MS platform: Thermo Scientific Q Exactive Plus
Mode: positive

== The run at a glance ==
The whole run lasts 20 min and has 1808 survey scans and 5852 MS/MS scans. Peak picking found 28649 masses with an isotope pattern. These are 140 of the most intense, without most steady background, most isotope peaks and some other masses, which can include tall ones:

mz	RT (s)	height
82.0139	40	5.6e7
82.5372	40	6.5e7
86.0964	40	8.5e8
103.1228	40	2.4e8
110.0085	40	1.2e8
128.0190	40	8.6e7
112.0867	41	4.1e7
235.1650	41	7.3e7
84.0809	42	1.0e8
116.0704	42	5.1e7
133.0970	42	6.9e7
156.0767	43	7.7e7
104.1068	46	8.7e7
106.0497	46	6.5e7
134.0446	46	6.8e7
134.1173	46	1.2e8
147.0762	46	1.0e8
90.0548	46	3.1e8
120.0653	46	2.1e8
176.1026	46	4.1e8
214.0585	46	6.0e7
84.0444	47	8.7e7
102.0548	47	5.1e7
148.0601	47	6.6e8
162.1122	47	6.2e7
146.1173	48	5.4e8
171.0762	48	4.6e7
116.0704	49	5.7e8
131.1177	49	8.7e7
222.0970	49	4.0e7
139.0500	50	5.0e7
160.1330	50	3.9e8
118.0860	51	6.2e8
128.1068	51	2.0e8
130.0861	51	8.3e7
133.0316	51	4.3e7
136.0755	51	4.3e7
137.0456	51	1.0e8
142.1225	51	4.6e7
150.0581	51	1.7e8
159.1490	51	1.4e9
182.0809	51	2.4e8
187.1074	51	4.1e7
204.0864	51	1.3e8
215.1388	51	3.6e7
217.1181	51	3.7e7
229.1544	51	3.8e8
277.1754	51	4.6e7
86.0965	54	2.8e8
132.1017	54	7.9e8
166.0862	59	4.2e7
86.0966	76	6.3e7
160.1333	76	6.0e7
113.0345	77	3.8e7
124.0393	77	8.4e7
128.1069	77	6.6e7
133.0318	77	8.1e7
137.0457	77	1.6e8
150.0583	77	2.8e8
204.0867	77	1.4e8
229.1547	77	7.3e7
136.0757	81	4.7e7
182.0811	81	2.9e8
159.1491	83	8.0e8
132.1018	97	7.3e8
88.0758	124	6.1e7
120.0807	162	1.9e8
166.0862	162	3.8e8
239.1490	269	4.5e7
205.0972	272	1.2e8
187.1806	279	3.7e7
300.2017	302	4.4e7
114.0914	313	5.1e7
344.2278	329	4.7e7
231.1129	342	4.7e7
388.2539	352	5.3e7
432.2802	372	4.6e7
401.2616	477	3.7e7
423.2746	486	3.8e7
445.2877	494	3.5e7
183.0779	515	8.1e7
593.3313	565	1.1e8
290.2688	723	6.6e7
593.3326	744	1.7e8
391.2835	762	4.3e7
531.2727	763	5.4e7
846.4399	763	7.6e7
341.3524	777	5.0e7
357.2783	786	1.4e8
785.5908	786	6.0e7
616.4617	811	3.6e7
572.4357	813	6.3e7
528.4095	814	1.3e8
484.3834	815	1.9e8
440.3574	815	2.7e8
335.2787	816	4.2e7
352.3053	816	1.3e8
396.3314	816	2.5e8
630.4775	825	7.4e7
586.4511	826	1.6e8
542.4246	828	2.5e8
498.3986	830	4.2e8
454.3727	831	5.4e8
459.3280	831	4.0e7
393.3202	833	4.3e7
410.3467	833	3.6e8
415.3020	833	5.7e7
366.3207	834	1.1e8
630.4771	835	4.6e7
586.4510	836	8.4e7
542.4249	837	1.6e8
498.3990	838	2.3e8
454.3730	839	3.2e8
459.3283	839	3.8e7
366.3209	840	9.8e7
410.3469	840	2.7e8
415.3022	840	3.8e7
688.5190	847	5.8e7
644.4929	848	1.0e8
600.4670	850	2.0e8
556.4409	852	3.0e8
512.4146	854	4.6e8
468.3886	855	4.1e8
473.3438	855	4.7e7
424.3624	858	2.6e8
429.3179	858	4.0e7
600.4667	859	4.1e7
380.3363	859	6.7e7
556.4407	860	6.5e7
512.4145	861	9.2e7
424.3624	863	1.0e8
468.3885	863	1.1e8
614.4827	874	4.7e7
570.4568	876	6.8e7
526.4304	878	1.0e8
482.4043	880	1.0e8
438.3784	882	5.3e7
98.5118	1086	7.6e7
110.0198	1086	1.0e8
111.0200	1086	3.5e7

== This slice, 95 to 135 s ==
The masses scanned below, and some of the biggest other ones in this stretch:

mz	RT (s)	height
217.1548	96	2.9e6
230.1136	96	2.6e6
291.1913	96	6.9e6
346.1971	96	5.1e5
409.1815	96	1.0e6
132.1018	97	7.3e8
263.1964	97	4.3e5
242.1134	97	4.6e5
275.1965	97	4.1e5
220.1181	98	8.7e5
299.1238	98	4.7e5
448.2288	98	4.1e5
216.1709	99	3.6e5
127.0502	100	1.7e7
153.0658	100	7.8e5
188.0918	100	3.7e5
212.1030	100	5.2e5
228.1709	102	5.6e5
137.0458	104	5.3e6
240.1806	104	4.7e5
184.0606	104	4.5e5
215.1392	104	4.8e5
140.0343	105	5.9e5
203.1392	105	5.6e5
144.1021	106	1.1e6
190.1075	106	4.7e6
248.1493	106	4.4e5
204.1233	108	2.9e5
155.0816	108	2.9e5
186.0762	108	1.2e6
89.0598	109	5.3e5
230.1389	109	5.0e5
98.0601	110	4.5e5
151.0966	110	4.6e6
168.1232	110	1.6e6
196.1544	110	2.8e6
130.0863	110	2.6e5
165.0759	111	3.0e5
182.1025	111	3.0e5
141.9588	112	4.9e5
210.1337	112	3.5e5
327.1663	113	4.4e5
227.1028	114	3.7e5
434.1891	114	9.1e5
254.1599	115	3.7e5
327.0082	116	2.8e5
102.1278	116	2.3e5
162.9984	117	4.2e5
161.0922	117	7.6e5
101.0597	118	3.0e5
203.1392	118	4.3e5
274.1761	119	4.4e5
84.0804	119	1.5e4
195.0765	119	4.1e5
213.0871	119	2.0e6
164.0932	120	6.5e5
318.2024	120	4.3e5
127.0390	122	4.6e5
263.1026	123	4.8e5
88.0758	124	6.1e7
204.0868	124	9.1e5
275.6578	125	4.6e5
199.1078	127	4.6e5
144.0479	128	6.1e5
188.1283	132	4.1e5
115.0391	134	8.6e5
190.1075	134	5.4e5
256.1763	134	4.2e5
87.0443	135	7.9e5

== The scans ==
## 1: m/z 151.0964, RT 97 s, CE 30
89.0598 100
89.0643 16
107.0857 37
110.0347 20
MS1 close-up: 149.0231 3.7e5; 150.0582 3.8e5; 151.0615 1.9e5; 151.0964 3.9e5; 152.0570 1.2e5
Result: Ion C6H15O4+, likely [M+H]+ of C6H14O4; structure open.
Peak assignments: m/z 89.0598 C4H9O2+ (loss of C2H6O2)
Possible structures for C6H14O4 [M+H]+ (probability): Triethylene glycol, OCCOCCOCCO, p=0.41; other, p=0.59

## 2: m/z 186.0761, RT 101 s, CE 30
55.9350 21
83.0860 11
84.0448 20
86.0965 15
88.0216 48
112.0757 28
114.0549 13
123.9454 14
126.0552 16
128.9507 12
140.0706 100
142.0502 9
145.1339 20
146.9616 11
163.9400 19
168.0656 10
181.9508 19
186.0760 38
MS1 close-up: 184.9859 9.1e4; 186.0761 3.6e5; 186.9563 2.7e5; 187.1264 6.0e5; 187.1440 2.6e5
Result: The ion is C8H12NO4+.
Peak assignments: m/z 83.0860 C6H11+ (loss of C2HNO4); m/z 84.0448 C4H6NO+ (loss of C4H6O3); m/z 86.0965 C5H12N+ (loss of C3O4); m/z 112.0757 C6H10NO+ (loss of C2H2O3); m/z 114.0549 C5H8NO2+ (loss of C3H4O2); m/z 126.0552 C6H8NO2+ (loss of C2H4O2); m/z 140.0706 C7H10NO2+ (loss of CH2O2); m/z 142.0502 C6H8NO3+ (loss of C2H4O); m/z 168.0656 C8H10NO3+ (loss of H2O); m/z 186.0760 C8H12NO4+ precursor

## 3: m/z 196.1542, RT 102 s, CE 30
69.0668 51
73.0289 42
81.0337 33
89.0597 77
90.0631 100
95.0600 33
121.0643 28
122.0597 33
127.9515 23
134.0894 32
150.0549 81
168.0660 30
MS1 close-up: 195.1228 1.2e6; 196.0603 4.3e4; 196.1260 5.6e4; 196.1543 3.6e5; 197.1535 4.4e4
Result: Ion formula probably C8H22NO4+. The call may need more than this one scan. Some main peaks are unassigned, so the spectrum may be mixed.

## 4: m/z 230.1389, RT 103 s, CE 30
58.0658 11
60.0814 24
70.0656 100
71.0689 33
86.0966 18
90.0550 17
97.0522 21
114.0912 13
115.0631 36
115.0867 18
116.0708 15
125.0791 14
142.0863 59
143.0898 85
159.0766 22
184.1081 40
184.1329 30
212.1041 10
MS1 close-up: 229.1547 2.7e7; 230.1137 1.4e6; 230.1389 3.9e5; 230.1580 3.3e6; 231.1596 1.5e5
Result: Ion formula probably C11H20NO4+. The spectrum may be mixed.
Peak assignments: m/z 58.0658 C3H8N+ (loss of C8H12O4); m/z 60.0814 C3H10N+ (loss of C8H10O4); m/z 70.0656 C4H8N+ (loss of C7H12O4); m/z 86.0966 C5H12N+ (loss of C6H8O4); m/z 90.0550 C3H8NO2+ (loss of C8H12O2); m/z 114.0912 C6H12NO+ (loss of C5H8O3); m/z 116.0708 C5H10NO2+ (loss of C6H10O2); m/z 142.0863 C7H12NO2+ (loss of C4H8O2); m/z 184.1329 C10H18NO2+ (loss of CH2O2)

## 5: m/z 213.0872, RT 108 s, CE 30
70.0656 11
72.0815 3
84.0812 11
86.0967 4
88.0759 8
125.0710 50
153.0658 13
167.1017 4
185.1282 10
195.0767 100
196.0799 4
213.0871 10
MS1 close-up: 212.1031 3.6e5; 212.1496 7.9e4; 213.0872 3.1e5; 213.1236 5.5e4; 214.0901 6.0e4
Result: Tentatively O=C(O)CC1NC(=O)C2CCCN2C1=O or a related isomer (C9H12N2O4, [M+H]+).
Peak assignments: m/z 70.0656 C4H8N+ (loss of C5H5NO4); m/z 84.0812 C5H10N+ (loss of C4H3NO4); m/z 88.0759 C4H10NO+ (loss of C5H3NO3); m/z 125.0710 C6H9N2O+ (loss of C3H4O3); m/z 153.0658 C7H9N2O2+ (loss of C2H4O2); m/z 195.0767 C9H11N2O3+ (loss of H2O); m/z 213.0871 C9H13N2O4+ precursor

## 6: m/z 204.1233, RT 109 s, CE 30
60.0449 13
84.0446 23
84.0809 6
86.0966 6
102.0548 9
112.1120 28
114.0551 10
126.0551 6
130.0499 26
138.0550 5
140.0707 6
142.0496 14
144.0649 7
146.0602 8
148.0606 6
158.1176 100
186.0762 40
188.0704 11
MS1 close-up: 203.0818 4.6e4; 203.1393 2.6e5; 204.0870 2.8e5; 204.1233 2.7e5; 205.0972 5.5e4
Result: The ion is C9H18NO4+. Class: Carboxylic acids and derivatives.
Peak assignments: m/z 60.0449 C2H6NO+ (loss of C7H12O3); m/z 84.0446 C4H6NO+ (loss of C5H12O3); m/z 84.0809 C5H10N+ (loss of C4H8O4); m/z 86.0966 C5H12N+ (loss of C4H6O4); m/z 102.0548 C4H8NO2+ (loss of C5H10O2); m/z 112.1120 C7H14N+ (loss of C2H4O4); m/z 114.0551 C5H8NO2+ (loss of C4H10O2); m/z 126.0551 C6H8NO2+; m/z 130.0499 C5H8NO3+ (loss of C4H10O); m/z 138.0550 C7H8NO2+; m/z 140.0707 C7H10NO2+; m/z 142.0496 C6H8NO3+; m/z 144.0649 C6H10NO3+ (loss of C3H8O); m/z 148.0606 C5H10NO4+ (loss of C4H8); m/z 158.1176 C8H16NO2+ (loss of CH2O2)

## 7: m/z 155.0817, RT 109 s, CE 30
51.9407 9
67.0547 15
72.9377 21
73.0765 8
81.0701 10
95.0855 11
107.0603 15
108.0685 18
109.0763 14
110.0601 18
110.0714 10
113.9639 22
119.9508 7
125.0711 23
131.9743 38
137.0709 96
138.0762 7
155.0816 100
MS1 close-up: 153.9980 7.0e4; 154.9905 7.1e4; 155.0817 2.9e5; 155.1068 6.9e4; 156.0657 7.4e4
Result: Ion C7H11N2O2+, likely [M+H]+ of C7H10N2O2; structure open.
Peak assignments: m/z 67.0547 C5H7+ (loss of C2H4N2O2); m/z 73.0765 C3H9N2+ (loss of C4H2O2); m/z 81.0701 C6H9+ (loss of CH2N2O2); m/z 107.0603 C6H7N2+ (loss of CH4O2); m/z 108.0685 C6H8N2+•; m/z 109.0763 C6H9N2+ (loss of CH2O2); m/z 110.0601 C6H8NO+ (loss of CH3NO); m/z 125.0711 C6H9N2O+ (loss of CH2O); m/z 137.0709 C7H9N2O+ (loss of H2O); m/z 155.0816 C7H11N2O2+ precursor

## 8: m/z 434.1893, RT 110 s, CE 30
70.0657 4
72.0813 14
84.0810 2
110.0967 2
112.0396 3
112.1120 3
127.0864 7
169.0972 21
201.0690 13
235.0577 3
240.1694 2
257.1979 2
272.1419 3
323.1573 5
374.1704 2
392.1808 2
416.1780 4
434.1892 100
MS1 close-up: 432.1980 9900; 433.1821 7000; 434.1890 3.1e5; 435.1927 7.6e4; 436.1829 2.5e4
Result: Ion C17H32N5O4S2+, likely [M+H]+ of C17H31N5O4S2; structure open.
Peak assignments: m/z 70.0657 C4H8N+; m/z 72.0813 C4H10N+; m/z 84.0810 C5H10N+; m/z 110.0967 C7H12N+; m/z 112.0396 C5H6NO2+; m/z 112.1120 C7H14N+; m/z 127.0864 C6H11N2O+; m/z 169.0972 C8H13N2O2+; m/z 257.1979 C12H25N4O2+ (loss of C5H7NO2S2); m/z 272.1419 C12H22N3O2S+ (loss of C5H10N2O2S); m/z 323.1573 C12H27N4O2S2+ (loss of C5H5NO2); m/z 416.1780 C17H30N5O3S2+ (loss of H2O); m/z 434.1892 C17H32N5O4S2+ precursor

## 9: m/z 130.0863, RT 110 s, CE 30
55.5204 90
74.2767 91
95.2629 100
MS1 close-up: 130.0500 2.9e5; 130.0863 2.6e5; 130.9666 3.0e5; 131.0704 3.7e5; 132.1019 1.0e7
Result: Ion formula probably C6H12NO2+. This ion alone may not settle the call. Some main peaks are unassigned, so the spectrum may be mixed. The spectrum may be mixed.

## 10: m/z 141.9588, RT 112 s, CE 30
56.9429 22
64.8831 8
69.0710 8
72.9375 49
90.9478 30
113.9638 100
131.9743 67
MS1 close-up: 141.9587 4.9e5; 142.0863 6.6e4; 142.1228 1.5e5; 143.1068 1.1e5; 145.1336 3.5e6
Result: Likely inorganic or metal-containing ion.

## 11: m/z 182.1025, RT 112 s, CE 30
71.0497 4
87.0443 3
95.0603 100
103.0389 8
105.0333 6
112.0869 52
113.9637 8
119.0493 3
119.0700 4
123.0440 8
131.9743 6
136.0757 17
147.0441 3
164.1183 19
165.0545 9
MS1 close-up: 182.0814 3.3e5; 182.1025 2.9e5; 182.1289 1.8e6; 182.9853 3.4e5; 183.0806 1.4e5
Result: The ion is C6H16NO5+. This scan alone may not settle the call. Some main peaks are unassigned, so the spectrum may be mixed. The spectrum may be mixed.

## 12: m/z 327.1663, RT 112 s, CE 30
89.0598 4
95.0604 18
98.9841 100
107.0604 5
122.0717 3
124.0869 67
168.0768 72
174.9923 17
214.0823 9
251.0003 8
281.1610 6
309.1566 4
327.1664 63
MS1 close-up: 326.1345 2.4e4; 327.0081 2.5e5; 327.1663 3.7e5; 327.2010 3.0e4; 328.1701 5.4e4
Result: Ion C14H23N4O5+, likely [M+H]+ of C14H22N4O5; structure open.
Peak assignments: m/z 89.0598 C4H9O2+; m/z 95.0604 C5H7N2+; m/z 107.0604 C6H7N2+; m/z 124.0869 C6H10N3+; m/z 168.0768 C7H10N3O2+ (loss of C7H13NO3); m/z 214.0823 C8H12N3O4+ (loss of C6H11NO); m/z 281.1610 C13H21N4O3+ (loss of CH2O2); m/z 327.1664 C14H23N4O5+ precursor
Possible structures for C14H22N4O5 [M+H]+ (probability): CC(C)CC(NC(=O)C(Cc1cnc[nH]1)NCC(=O)O)C(=O)O, p=0.21; CCC(C)C(NC(=O)C(Cc1cnc[nH]1)NCC(=O)O)C(=O)O (in silico), p=0.07; other, p=0.72

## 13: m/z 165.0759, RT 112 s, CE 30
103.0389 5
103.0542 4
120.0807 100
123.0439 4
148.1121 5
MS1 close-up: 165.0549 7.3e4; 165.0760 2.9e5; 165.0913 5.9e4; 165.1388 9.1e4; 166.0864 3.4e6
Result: By mass alone: 103.0389 C4H7O3+. The spectrum may be mixed.

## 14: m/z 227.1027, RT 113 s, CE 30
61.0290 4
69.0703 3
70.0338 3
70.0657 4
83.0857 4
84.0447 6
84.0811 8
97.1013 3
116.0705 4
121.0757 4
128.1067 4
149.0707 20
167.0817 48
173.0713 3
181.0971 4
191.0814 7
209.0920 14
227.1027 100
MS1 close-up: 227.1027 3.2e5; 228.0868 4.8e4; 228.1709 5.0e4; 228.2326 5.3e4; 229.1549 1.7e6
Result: Ion C10H15N2O4+, likely [M+H]+ of C10H14N2O4; structure open.
Peak assignments: m/z 61.0290 C2H5O2+ (loss of C8H10N2O2); m/z 69.0703 C5H9+ (loss of C5H6N2O4); m/z 70.0657 C4H8N+ (loss of C6H7NO4); m/z 83.0857 C6H11+ (loss of C4H4N2O4); m/z 84.0447 C4H6NO+ (loss of C6H9NO3); m/z 84.0811 C5H10N+ (loss of C5H5NO4); m/z 97.1013 C7H13+ (loss of C3H2N2O4); m/z 116.0705 C5H10NO2+ (loss of C5H5NO2); m/z 121.0757 C7H9N2+ (loss of C3H6O4); m/z 128.1067 C7H14NO+ (loss of C3HNO3); m/z 149.0707 C8H9N2O+ (loss of C2H6O3); m/z 167.0817 C8H11N2O2+ (loss of C2H4O2); m/z 173.0713 C10H9N2O+ (loss of 3 H2O); m/z 181.0971 C9H13N2O2+ (loss of CH2O2); m/z 191.0814 C10H11N2O2+ (loss of 2 H2O); m/z 209.0920 C10H13N2O3+ (loss of H2O); m/z 227.1027 C10H15N2O4+ precursor
Possible structures for C10H14N2O4 [M+H]+ (probability): O=C(O)CCC1C=NC(CCC(=O)O)C=N1, p=0.34; other, p=0.66

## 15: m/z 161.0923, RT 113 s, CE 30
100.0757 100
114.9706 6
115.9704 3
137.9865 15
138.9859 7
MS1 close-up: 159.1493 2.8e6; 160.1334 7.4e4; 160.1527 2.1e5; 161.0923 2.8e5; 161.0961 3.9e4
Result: Ion formula probably C6H13N2O3+.
Peak assignments: m/z 100.0757 C5H10NO+ (loss of CH3NO2)
Possible structures for C6H12N2O3 [M+H]+ (probability): 5-(carbamoylamino)pentanoic acid, NC(=O)NCCCCC(=O)O, p=0.13; other, p=0.87

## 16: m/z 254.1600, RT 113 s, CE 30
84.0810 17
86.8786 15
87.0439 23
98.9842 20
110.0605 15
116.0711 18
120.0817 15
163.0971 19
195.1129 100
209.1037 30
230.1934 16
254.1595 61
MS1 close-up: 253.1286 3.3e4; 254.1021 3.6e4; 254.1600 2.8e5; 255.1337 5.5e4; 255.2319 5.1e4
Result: Precursor loses C3H9NO2 to 163.0971.

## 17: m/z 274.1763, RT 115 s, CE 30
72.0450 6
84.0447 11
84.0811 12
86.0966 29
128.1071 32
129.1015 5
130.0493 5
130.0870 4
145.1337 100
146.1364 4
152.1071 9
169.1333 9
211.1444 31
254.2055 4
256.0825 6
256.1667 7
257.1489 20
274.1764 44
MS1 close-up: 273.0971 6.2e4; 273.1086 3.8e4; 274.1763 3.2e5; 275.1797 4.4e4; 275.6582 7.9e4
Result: Ion C12H24N3O4+, likely [M+H]+ of C12H23N3O4; structure open.
Peak assignments: m/z 72.0450 C3H6NO+; m/z 84.0447 C4H6NO+ (loss of C8H18N2O3); m/z 84.0811 C5H10N+ (loss of C7H14N2O4); m/z 86.0966 C5H12N+ (loss of C7H12N2O4); m/z 128.1071 C7H14NO+ (loss of C5H10N2O3); m/z 129.1015 C6H13N2O+ (loss of C6H11NO3); m/z 130.0493 C5H8NO3+ (loss of C7H16N2O); m/z 145.1337 C7H17N2O+ (loss of C5H7NO3); m/z 152.1071 C9H14NO+ (loss of C3H10N2O3); m/z 169.1333 C9H17N2O+ (loss of C3H7NO3); m/z 211.1444 C11H19N2O2+ (loss of CH5NO2); m/z 257.1489 C12H21N2O4+ (loss of NH3); m/z 274.1764 C12H24N3O4+ precursor
Possible structures for C12H23N3O4 [M+H]+ (probability): CC(=O)NCCCCCNC(=O)CCC(N)C(=O)O (in silico), p=0.17; other, p=0.83

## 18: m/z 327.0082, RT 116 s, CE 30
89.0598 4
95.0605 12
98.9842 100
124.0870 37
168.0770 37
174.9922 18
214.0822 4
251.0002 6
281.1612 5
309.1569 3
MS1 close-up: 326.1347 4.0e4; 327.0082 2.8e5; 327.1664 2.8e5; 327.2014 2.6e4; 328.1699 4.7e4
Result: Ion C9H19Cl3O4P+, likely [M+H]+ of C9H18Cl3O4P; structure open. The spectrum may be mixed.

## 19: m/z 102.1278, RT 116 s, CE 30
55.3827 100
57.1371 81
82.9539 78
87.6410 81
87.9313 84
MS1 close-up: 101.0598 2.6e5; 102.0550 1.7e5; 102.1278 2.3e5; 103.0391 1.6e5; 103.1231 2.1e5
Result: Ion formula probably C6H16N+. This scan alone may not settle the call. Some main peaks are unassigned, so the spectrum may be mixed. The spectrum may be mixed.

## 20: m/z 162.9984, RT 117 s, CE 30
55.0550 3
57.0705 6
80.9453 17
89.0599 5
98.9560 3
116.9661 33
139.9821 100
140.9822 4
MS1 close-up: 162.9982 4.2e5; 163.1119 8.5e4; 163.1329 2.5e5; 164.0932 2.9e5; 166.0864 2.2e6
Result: Likely inorganic or metal-containing ion. The spectrum may be mixed.

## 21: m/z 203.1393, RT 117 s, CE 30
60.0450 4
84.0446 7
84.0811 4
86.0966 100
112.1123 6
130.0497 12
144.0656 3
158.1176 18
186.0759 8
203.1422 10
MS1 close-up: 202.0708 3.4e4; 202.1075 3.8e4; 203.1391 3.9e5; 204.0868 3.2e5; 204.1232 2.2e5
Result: The ion is C9H19N2O3+.
Peak assignments: m/z 84.0446 C4H6NO+ (loss of C5H13NO2); m/z 84.0811 C5H10N+ (loss of C4H9NO3); m/z 86.0966 C5H12N+ (loss of C4H7NO3); m/z 112.1123 C7H14N+ (loss of C2H5NO3); m/z 130.0497 C5H8NO3+ (loss of C4H11N); m/z 158.1176 C8H16NO2+ (loss of CH3NO)

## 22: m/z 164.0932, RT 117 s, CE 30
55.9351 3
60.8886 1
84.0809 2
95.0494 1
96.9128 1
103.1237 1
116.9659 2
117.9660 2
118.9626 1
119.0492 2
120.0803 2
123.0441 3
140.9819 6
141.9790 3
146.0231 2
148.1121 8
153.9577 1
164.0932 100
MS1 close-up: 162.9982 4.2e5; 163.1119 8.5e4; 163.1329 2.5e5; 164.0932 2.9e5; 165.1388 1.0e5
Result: By mass alone: 120.0803 C8H10N+, 95.0494 C6H7O+, 84.0809 C5H10N+.

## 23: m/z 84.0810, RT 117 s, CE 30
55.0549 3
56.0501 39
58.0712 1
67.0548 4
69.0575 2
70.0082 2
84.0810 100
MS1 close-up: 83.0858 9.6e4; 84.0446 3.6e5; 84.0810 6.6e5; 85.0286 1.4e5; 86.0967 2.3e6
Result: Appears at about the same time as scan 17, which has this ion among its fragments, so it may be a piece broken off in the ion source. From this scan alone: The ion is C5H10N+. Possibly formed in the source.
Peak assignments: m/z 55.0549 C4H7+ (loss of CH3N); m/z 56.0501 C3H6N+ (loss of C2H4); m/z 67.0548 C5H7+ (loss of NH3); m/z 84.0810 C5H10N+ precursor

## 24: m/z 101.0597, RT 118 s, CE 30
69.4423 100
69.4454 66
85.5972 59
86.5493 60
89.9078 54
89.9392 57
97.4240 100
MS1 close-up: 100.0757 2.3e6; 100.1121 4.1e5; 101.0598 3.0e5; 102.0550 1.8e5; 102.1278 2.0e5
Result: Ion formula probably C5H9O2+. This scan alone may not settle the call. Some main peaks are unassigned, so the spectrum may be mixed. The spectrum may be mixed.

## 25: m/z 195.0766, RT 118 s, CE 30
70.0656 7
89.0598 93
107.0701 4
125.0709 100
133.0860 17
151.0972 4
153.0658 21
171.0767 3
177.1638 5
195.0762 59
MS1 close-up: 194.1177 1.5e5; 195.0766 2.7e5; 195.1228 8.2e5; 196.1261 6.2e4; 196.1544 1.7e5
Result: Elutes with scan 5, and the two masses fit one molecule, C9H12N2O4, as [M+H]+ there and [M+H-H2O]+ here. That would make the ion C9H11N2O3+.
Peak assignments: m/z 70.0656 C4H8N+ (loss of C5H3NO3); m/z 125.0709 C6H9N2O+ (loss of C3H2O2); m/z 153.0658 C7H9N2O2+ (loss of C2H2O); m/z 195.0762 C9H11N2O3+ precursor

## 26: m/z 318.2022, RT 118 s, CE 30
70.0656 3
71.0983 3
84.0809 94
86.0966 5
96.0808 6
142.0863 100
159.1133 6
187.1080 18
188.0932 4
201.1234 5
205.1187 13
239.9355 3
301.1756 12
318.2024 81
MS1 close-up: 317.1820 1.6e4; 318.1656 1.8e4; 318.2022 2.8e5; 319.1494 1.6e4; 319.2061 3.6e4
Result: Ion C14H28N3O5+, likely [M+H]+ of C14H27N3O5; structure open.
Peak assignments: m/z 84.0809 C5H10N+; m/z 86.0966 C5H12N+; m/z 96.0808 C6H10N+; m/z 142.0863 C7H12NO2+ (loss of C7H16N2O3); m/z 159.1133 C7H15N2O2+ (loss of C7H13NO3); m/z 187.1080 C8H15N2O3+ (loss of C6H13NO2); m/z 201.1234 C9H17N2O3+ (loss of C5H11NO2); m/z 205.1187 C8H17N2O4+ (loss of C6H11NO); m/z 301.1756 C14H25N2O5+ (loss of NH3); m/z 318.2024 C14H28N3O5+ precursor

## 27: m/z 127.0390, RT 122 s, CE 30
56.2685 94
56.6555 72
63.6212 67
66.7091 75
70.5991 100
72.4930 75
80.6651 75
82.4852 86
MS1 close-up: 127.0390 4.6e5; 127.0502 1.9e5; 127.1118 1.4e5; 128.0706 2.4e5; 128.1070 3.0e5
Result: Ion formula probably C6H7O3+. This scan alone may not settle the call. Some main peaks are unassigned, so the spectrum may be mixed.

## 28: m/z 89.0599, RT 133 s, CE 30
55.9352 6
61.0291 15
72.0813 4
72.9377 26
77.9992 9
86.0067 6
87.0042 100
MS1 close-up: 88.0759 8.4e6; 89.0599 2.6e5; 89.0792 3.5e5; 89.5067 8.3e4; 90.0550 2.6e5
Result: Ion C4H9O2+, likely [M+H]+ of C4H8O2; structure open. Some main peaks are unassigned, so the spectrum may be mixed. The spectrum may be mixed.

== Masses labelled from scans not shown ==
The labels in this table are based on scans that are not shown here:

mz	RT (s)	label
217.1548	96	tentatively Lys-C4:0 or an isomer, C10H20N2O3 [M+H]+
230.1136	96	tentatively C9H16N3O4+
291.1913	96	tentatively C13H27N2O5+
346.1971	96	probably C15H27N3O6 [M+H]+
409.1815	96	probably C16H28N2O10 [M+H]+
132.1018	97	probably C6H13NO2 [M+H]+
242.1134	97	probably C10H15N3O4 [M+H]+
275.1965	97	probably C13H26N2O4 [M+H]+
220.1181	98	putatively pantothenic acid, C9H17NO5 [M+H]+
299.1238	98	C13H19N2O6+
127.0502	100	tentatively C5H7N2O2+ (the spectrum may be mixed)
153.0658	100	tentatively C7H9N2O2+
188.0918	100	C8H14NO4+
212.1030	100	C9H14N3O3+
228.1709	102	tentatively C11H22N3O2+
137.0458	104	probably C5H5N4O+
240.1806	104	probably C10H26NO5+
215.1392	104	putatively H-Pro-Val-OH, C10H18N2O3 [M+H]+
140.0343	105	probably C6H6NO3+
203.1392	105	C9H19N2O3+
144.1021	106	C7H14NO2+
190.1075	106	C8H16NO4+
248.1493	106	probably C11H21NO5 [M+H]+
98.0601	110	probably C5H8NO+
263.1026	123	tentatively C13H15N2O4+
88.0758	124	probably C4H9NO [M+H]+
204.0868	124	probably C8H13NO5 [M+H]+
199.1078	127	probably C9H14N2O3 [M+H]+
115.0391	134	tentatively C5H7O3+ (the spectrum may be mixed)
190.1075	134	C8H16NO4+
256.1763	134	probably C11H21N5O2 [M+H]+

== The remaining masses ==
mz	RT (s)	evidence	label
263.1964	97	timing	probably [2M+H]+ of the molecule that gives 132.1018 (C6H13NO2)
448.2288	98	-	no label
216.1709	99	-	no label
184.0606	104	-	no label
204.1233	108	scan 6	C9H18NO4+
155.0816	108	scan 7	probably C7H10N2O2 [M+H]+
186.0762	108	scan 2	C8H12NO4+
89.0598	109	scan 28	probably C4H8O2 [M+H]+ (the spectrum may be mixed)
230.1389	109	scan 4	tentatively C11H20NO4+ (the spectrum may be mixed)
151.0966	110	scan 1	probably C6H14O4 [M+H]+
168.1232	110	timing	probably [M+NH4]+ of the molecule that gives 151.0966 (C6H14O4)
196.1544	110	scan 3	tentatively C8H22NO4+ (the spectrum may be mixed)
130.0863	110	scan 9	tentatively C6H12NO2+ (the spectrum may be mixed)
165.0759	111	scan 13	no label
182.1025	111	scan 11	probably C6H16NO5+ (the spectrum may be mixed)
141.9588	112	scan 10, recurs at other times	probably an inorganic or metal-containing ion (perhaps background, or a peak's tail)
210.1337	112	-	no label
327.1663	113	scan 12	probably C14H22N4O5 [M+H]+
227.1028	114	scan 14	probably C10H14N2O4 [M+H]+
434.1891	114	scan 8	probably C17H31N5O4S2 [M+H]+
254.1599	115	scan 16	no label
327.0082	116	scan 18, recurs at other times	probably C9H18Cl3O4P [M+H]+ (the spectrum may be mixed) (perhaps background, or a peak's tail)
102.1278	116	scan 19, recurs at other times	tentatively C6H16N+ (the spectrum may be mixed) (perhaps background, or a peak's tail)
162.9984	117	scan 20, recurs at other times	probably an inorganic or metal-containing ion (perhaps background, or a peak's tail)
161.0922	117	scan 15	tentatively C6H13N2O3+
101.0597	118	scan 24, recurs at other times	tentatively C5H9O2+ (the spectrum may be mixed) (perhaps background, or a peak's tail)
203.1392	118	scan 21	C9H19N2O3+
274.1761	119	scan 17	probably C12H23N3O4 [M+H]+
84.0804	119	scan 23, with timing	C5H10N+, probably an in-source fragment of the molecule that gives 274.1761 (C12H23N3O4)
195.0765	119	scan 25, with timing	probably [M+H-H2O]+ of the molecule that gives 213.0871 (tentatively O=C(O)CC1NC(=O)C2CCCN2C1=O or an isomer)
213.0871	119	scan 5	tentatively O=C(O)CC1NC(=O)C2CCCN2C1=O or an isomer, C9H12N2O4 [M+H]+
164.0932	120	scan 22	no label
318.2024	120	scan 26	probably C14H27N3O5 [M+H]+
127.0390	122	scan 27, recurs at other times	tentatively C6H7O3+ (the spectrum may be mixed) (perhaps background, or a peak's tail)
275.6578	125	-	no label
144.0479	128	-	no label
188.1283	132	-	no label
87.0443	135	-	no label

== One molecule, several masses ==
- At 97 s, 2 masses probably come from one molecule, C6H13NO2: 132.1018 [M+H]+ and 263.1964 [2M+H]+.
- At 110 s, 2 masses probably come from one molecule, C6H14O4: 151.0966 [M+H]+ and 168.1232 [M+NH4]+.
- At 119 s, 2 masses probably come from one molecule, C12H23N3O4: 274.1761 [M+H]+ and 84.0804 fragment.
- At 119 s, 2 masses probably come from one molecule, tentatively O=C(O)CC1NC(=O)C2CCCN2C1=O or an isomer (C9H12N2O4): 213.0871 [M+H]+ and 195.0765 [M+H-H2O]+.